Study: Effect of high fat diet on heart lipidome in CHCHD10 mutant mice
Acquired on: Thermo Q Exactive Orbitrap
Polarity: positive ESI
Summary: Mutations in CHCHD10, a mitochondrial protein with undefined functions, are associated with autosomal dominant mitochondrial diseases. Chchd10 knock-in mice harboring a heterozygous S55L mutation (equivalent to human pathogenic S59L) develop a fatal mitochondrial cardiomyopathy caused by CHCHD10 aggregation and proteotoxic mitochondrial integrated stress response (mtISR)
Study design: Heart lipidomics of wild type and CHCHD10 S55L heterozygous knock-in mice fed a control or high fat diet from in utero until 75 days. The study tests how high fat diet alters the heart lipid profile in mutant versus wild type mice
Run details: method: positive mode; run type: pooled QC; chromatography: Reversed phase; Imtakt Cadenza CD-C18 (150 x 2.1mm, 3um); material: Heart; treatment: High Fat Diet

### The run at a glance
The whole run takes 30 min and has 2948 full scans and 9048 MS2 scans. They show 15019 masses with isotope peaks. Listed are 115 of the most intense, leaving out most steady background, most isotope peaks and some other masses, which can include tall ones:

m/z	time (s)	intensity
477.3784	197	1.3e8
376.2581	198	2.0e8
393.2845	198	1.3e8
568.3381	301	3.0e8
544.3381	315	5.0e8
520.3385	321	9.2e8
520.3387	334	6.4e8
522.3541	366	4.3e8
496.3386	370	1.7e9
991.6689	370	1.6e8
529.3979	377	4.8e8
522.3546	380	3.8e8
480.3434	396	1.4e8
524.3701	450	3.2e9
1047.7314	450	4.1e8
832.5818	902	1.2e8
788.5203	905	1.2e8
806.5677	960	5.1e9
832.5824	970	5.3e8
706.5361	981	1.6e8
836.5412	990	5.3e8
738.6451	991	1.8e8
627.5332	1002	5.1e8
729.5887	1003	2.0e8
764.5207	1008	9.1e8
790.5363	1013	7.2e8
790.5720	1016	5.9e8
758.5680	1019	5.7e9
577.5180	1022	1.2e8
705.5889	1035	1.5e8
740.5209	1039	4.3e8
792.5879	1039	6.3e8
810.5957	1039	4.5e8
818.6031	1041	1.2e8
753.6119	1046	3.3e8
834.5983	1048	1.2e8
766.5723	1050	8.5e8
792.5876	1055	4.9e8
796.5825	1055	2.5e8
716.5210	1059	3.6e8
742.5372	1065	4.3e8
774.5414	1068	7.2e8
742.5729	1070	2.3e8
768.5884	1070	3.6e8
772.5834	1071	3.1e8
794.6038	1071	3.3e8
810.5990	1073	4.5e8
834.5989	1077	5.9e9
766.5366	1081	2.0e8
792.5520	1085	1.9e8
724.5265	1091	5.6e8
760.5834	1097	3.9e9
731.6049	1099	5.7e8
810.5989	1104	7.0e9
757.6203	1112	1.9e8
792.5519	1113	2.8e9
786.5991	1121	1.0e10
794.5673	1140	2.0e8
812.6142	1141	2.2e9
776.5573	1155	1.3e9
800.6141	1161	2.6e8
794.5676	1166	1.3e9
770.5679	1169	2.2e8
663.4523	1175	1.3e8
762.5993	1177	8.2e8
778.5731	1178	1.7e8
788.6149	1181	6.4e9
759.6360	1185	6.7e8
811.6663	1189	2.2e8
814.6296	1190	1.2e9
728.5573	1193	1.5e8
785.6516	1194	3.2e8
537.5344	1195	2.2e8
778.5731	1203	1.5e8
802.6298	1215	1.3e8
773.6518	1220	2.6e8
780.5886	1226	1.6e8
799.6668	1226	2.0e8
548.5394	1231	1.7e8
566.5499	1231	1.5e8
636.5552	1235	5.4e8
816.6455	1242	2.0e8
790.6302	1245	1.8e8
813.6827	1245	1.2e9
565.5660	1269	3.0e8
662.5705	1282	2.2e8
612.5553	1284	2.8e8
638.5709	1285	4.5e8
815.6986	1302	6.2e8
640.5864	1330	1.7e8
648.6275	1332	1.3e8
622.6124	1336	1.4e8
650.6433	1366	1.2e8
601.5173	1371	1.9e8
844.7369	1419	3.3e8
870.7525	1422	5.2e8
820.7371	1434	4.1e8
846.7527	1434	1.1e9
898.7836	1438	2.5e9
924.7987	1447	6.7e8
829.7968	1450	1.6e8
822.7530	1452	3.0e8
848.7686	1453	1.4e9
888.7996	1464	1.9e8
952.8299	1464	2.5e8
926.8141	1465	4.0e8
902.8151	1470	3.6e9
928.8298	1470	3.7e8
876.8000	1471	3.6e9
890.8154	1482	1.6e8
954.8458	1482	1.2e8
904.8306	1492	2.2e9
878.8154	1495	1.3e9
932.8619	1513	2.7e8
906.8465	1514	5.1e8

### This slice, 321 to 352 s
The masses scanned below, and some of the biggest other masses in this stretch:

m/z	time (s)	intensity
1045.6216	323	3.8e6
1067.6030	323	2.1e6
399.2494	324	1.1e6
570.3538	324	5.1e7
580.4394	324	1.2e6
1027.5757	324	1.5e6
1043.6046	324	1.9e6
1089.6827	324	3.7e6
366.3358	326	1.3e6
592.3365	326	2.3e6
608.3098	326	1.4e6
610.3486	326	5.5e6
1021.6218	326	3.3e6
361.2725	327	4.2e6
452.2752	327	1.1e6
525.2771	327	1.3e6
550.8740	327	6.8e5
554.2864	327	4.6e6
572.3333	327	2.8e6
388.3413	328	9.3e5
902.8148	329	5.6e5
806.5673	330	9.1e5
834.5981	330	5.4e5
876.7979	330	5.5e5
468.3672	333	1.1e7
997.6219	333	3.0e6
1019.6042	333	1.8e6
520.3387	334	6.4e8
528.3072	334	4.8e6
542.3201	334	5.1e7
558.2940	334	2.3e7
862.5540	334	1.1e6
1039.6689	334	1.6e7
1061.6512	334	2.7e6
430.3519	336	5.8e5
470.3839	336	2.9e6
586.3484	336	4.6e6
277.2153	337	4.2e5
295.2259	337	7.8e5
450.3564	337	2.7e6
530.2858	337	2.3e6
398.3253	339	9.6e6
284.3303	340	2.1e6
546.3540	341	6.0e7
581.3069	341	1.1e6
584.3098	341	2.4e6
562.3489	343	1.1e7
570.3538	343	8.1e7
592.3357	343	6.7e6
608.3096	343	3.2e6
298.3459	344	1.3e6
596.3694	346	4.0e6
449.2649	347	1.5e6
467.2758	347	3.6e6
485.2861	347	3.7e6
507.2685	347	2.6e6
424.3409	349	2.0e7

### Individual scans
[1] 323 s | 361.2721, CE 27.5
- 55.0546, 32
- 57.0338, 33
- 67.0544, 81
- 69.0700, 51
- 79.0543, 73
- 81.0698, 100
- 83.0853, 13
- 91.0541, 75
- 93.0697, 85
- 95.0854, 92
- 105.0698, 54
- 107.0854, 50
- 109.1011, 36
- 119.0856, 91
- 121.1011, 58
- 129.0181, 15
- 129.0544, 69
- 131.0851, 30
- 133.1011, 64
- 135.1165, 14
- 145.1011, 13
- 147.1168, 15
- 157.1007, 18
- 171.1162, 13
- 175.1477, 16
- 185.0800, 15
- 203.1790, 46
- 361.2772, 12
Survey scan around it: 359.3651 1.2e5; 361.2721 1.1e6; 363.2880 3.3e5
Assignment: The ion is C23H37O3+. (p = 1.00)

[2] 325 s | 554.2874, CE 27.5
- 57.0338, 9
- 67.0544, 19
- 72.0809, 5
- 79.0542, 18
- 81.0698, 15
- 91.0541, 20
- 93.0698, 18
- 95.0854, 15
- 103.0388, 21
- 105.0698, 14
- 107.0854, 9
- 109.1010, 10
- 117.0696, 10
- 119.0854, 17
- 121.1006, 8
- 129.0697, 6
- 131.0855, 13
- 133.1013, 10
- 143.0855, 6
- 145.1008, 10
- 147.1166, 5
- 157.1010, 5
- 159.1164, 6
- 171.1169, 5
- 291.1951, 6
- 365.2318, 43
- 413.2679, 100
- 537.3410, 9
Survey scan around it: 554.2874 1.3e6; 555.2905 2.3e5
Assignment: Level 4: C28H44NO8P | [M+H]+.

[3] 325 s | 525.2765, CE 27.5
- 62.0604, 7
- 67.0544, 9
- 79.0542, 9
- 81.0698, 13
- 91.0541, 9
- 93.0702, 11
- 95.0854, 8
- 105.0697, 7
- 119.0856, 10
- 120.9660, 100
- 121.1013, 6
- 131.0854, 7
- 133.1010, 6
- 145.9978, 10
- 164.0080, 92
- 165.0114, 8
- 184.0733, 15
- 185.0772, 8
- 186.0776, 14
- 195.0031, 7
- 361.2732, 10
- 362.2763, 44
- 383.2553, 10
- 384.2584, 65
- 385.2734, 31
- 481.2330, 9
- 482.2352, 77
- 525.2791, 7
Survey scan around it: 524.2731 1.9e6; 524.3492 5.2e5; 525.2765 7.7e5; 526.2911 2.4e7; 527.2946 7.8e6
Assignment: Neutral losses: C2H8NO4P to 384.2584. Fragments with one fitting formula: 119.0856 C9H11+, 93.0702 C7H9+, 91.0541 C7H7+, 81.0698 C6H9+, 67.0544 C5H7+.

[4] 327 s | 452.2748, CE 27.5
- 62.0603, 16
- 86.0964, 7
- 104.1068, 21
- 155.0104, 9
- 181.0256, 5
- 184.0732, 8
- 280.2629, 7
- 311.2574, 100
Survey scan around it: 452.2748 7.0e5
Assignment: The ion is C21H43NO7P+. (p = 1.00) Likely class: Glycerophospholipids.

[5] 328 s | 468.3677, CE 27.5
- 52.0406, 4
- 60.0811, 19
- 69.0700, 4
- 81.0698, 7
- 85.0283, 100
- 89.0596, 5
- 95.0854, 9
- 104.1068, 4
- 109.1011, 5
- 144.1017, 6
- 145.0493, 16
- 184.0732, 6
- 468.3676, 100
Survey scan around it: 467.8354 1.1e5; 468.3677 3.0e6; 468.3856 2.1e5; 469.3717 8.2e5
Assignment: Assigned ions: 145.0493 C6H9O4+, 85.0283 C4H5O2+, 60.0811 C3H10N+. [M+H]+ of CAR 20:2;O, C27H49NO5 (rule-based lipid annotation).

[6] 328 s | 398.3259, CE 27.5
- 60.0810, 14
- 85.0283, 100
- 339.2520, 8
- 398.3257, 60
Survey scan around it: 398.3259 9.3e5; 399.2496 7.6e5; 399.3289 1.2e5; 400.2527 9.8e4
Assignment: Assigned product ions: 339.2520 C20H35O4+, 85.0283 C4H5O2+, 60.0810 C3H10N+. CAR 16:1, C23H43NO4, [M+H]+; acylcarnitine by its class-specific fragments.

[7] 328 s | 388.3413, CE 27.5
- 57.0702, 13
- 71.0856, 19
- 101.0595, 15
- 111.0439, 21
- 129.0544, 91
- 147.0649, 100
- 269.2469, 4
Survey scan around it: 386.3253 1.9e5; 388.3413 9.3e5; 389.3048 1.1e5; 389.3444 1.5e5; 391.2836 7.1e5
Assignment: Fragments: 147.0649 C6H11O4+, 129.0544 C6H9O3+, 111.0439 C6H7O2+. The ion is C22H46NO4+. (p = 1.00) Likely class: Fatty Acyls.

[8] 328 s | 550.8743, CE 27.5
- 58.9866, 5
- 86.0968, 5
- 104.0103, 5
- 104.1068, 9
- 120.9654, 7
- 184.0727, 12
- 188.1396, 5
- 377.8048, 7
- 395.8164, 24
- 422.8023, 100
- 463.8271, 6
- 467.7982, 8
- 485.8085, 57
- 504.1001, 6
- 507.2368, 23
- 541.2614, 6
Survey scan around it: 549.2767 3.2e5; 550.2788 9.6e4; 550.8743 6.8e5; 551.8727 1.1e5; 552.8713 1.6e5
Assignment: Likely inorganic or metal-containing ion. (p = 0.65)

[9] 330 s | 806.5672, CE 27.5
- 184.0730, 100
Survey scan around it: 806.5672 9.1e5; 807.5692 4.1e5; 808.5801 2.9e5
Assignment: The ion is C46H81NO8P+. (p = 0.99) Likely class: Glycerophospholipids.

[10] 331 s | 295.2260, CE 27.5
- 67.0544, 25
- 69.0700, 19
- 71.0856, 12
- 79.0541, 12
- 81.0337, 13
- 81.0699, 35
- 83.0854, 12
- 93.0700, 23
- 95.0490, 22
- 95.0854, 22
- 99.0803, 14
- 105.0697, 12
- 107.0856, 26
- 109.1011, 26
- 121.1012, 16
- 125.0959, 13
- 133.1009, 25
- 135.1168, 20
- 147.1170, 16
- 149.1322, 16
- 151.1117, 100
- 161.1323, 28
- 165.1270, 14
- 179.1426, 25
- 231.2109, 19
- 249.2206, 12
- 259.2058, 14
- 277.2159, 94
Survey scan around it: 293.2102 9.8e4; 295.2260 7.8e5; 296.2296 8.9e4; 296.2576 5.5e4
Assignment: The ion is C18H31O3+. (p = 1.00) Likely class: Fatty Acyls. Possibly formed in the source.

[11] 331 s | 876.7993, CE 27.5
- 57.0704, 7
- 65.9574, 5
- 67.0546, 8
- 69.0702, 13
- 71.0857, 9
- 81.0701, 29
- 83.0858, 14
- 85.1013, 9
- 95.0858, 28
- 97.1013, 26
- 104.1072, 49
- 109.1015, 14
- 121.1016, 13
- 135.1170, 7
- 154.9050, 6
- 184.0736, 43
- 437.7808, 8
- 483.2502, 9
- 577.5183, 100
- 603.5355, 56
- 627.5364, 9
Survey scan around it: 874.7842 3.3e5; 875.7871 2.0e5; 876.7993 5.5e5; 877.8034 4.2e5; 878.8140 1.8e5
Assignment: Precursor ion composition C55H106NO6+; no structure assigned.

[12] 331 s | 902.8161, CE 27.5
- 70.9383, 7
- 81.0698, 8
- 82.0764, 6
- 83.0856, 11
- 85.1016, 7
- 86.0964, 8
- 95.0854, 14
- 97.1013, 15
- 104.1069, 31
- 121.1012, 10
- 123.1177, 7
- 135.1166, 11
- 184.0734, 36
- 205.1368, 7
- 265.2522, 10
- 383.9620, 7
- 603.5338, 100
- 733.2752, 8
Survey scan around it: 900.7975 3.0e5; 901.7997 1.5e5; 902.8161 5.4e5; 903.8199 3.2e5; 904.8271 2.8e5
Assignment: Formula only (level 4): ion C57H108NO6+; adduct uncertain.

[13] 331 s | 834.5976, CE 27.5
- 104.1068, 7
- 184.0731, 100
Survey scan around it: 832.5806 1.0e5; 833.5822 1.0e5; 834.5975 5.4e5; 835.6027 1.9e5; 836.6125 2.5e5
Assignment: Level 3: PC 40:6 | C48H84NO8P | [M+H]+.

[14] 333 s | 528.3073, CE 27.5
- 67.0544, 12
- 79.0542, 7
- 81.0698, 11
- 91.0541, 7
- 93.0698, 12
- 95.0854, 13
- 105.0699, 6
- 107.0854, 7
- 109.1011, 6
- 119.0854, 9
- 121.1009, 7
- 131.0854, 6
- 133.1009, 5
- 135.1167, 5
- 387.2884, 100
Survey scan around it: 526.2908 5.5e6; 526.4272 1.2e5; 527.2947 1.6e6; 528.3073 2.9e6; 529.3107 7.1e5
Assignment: Fragment formulas: 387.2884 C25H39O3+, 95.0854 C7H11+, 93.0698 C7H9+, 67.0544 C5H7+. Lipid: LPE 22:5 (C27H46NO7P, [M+H]+).

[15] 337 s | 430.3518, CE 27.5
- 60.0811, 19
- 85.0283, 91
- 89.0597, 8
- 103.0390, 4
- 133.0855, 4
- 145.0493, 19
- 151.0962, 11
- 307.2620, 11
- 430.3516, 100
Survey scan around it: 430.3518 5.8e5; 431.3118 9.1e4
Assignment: [M+H]+ of CAR 17:0;O, C24H47NO5 (rule-based lipid annotation).

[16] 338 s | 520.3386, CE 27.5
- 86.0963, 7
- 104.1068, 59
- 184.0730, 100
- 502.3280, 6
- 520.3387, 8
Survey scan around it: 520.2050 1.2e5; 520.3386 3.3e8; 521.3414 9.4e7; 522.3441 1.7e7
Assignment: lysophosphatidylcholine; LPC 18:2; C26H50NO7P; [M+H]+.

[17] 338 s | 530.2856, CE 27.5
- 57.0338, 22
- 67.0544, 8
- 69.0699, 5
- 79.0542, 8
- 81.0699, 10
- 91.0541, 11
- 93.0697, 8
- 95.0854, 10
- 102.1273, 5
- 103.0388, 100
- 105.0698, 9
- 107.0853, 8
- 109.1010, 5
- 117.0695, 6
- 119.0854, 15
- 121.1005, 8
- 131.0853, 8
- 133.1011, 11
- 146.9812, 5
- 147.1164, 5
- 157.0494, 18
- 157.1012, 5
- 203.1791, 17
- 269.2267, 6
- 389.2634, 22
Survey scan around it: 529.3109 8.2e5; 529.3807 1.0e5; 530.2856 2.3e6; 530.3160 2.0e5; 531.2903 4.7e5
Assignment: The ion is C26H45NO8P+. (p = 0.92) Likely class: Glycerophospholipids.

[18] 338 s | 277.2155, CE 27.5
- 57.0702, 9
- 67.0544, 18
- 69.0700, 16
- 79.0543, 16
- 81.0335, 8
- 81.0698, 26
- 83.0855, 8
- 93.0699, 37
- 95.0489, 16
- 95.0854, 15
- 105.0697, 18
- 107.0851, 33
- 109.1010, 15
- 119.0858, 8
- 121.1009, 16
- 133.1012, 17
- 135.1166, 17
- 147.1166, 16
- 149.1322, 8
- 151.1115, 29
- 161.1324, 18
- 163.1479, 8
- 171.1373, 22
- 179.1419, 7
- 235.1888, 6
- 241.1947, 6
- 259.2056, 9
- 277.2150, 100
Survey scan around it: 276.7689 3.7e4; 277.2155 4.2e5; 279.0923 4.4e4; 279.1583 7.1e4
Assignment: Comes out with scan 10, which has this ion among its fragments, so it may be a piece broken off in the ion source. Going by this scan only: Fragment formulas: 151.1115 C10H15O+, 107.0851 C8H11+, 93.0699 C7H9+, 81.0698 C6H9+. The ion is C18H29O2+. Possibly formed in the source. (p = 1.00)

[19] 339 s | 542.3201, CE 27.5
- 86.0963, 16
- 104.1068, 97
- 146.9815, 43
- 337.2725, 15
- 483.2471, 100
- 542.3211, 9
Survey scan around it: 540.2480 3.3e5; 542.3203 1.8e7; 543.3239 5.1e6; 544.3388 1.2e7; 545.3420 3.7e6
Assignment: Appears at about the same time as scan 16, and the two masses fit one molecule, C26H50NO7P, as [M+H]+ there and [M+Na]+ here. The ion is then C26H50NNaO7P+.

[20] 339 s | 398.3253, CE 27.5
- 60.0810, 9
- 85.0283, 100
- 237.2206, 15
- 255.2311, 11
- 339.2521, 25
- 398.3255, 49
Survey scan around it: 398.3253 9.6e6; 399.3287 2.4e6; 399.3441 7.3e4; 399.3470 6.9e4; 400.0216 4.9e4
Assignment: CAR 16:1, C23H43NO4, [M+H]+; acylcarnitine by its class-specific fragments.

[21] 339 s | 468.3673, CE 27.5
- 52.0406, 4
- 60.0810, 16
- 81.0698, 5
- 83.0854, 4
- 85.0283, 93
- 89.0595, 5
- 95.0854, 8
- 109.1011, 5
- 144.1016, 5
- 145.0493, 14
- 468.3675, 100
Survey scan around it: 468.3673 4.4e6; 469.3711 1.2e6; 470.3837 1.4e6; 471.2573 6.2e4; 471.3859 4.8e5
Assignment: Fragments: 145.0493 C6H9O4+, 95.0854 C7H11+, 85.0283 C4H5O2+, 60.0810 C3H10N+. Fragments are those of a acylcarnitine. Mass fits CAR 20:2;O, C27H49NO5, as [M+H]+.

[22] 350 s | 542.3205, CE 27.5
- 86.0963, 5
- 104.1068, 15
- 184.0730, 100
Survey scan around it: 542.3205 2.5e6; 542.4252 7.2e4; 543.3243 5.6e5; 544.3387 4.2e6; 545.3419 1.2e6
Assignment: This mass peaks at the same time as that of scan 16, and together they fit one molecule, C26H50NO7P, as [M+H]+ there and [M+Na]+ here. From this scan alone: Probably LPC 20:5, C28H48NO7P, as [M+H]+. (p = 0.82)

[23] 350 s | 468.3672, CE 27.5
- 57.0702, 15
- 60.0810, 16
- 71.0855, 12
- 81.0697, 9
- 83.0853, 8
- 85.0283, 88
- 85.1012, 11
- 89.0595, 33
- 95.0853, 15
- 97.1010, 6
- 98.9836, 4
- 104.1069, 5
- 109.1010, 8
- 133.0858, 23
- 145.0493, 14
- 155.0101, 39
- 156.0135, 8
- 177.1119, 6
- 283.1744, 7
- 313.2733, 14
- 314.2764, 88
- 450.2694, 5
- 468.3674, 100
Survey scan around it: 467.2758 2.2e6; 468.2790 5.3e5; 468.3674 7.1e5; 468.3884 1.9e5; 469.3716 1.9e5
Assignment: Peaks explained: 313.2733 C19H37O3+, 145.0493 C6H9O4+, 95.0853 C7H11+, 85.0283 C4H5O2+, 60.0810 C3H10N+, 57.0702 C4H9+. The ion is C27H50NO5+. (p = 0.97) Likely class: Fatty Acyls. The spectrum may be mixed.

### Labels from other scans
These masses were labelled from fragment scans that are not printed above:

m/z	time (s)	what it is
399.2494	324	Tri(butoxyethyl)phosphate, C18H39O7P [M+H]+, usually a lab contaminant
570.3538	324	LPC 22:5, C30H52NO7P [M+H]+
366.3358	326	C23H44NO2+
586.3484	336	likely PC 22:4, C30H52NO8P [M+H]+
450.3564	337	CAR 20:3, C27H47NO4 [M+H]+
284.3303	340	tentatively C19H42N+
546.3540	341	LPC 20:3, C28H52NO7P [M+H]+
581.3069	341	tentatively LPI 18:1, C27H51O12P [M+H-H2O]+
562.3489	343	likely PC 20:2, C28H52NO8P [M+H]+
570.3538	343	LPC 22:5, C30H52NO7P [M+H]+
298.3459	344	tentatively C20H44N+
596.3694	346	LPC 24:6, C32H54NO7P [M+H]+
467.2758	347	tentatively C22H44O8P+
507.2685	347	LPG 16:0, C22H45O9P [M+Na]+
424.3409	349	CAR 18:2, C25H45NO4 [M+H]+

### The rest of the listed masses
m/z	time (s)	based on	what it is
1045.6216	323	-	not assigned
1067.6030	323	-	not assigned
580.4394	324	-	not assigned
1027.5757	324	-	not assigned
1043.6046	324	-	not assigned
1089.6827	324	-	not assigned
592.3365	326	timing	probably [M+Na]+ of the molecule that gives 570.3538 (LPC 22:5)
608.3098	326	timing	probably [M+K]+ of the molecule that gives 570.3538 (LPC 22:5)
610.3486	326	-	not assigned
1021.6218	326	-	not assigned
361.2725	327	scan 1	C23H37O3+
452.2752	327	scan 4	C21H43NO7P+
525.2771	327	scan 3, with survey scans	probably an isotope peak of 524.2733
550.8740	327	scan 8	probably an inorganic or metal-containing ion
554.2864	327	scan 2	probably C28H44NO8P [M+H]+
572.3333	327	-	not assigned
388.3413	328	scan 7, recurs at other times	C22H46NO4+ (perhaps background, or a peak's tail)
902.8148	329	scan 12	C57H108NO6+
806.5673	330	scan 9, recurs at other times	C46H81NO8P+ (perhaps background, or a peak's tail)
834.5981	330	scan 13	PC 40:6, C48H84NO8P [M+H]+
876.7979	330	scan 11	C55H106NO6+
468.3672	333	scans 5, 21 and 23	CAR 20:2;O, C27H49NO5 [M+H]+
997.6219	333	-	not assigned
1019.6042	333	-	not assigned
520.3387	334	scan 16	LPC 18:2, C26H50NO7P [M+H]+
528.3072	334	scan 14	LPE 22:5, C27H46NO7P [M+H]+
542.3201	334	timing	probably [M+Na]+ of the molecule that gives 520.3387 (LPC 18:2)
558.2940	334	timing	probably [M+K]+ of the molecule that gives 520.3387 (LPC 18:2)
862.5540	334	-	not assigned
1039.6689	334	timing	probably [2M+H]+ of the molecule that gives 520.3387 (LPC 18:2)
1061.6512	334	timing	probably [2M+Na]+ of the molecule that gives 520.3387 (LPC 18:2)
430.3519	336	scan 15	CAR 17:0;O, C24H47NO5 [M+H]+
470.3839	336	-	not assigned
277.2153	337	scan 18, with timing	C18H29O2+, probably an in-source fragment of the molecule that gives 295.2259 (C18H31O3+)
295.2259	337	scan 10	C18H31O3+
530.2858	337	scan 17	C26H45NO8P+
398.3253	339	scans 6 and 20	CAR 16:1, C23H43NO4 [M+H]+
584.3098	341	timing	probably [M+K]+ of the molecule that gives 546.3540 (LPC 20:3)
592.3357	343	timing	probably [M+Na]+ of the molecule that gives 570.3538 (LPC 22:5)
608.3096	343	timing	probably [M+K]+ of the molecule that gives 570.3538 (LPC 22:5)
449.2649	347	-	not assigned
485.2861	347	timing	probably [M+H]+ of the molecule that gives 507.2685 (LPG 16:0)

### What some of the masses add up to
- At 324 s, 3 masses probably come from one molecule, LPC 22:5 (C30H52NO7P): 570.3538 [M+H]+, 592.3365 [M+Na]+ and 608.3098 [M+K]+.
- At 334 s, 5 masses probably come from one molecule, LPC 18:2 (C26H50NO7P): 520.3387 [M+H]+, 542.3201 [M+Na]+, 558.2940 [M+K]+, 1039.6689 [2M+H]+ and 1061.6512 [2M+Na]+.
- At 341 s, 2 masses probably come from one molecule, LPC 20:3 (C28H52NO7P): 546.3540 [M+H]+ and 584.3098 [M+K]+.
- At 343 s, 3 masses probably come from one molecule, LPC 22:5 (C30H52NO7P): 570.3538 [M+H]+, 592.3357 [M+Na]+ and 608.3096 [M+K]+.
- At 347 s, 2 masses probably come from one molecule, LPG 16:0 (C22H45O9P): 507.2685 [M+Na]+ and 485.2861 [M+H]+.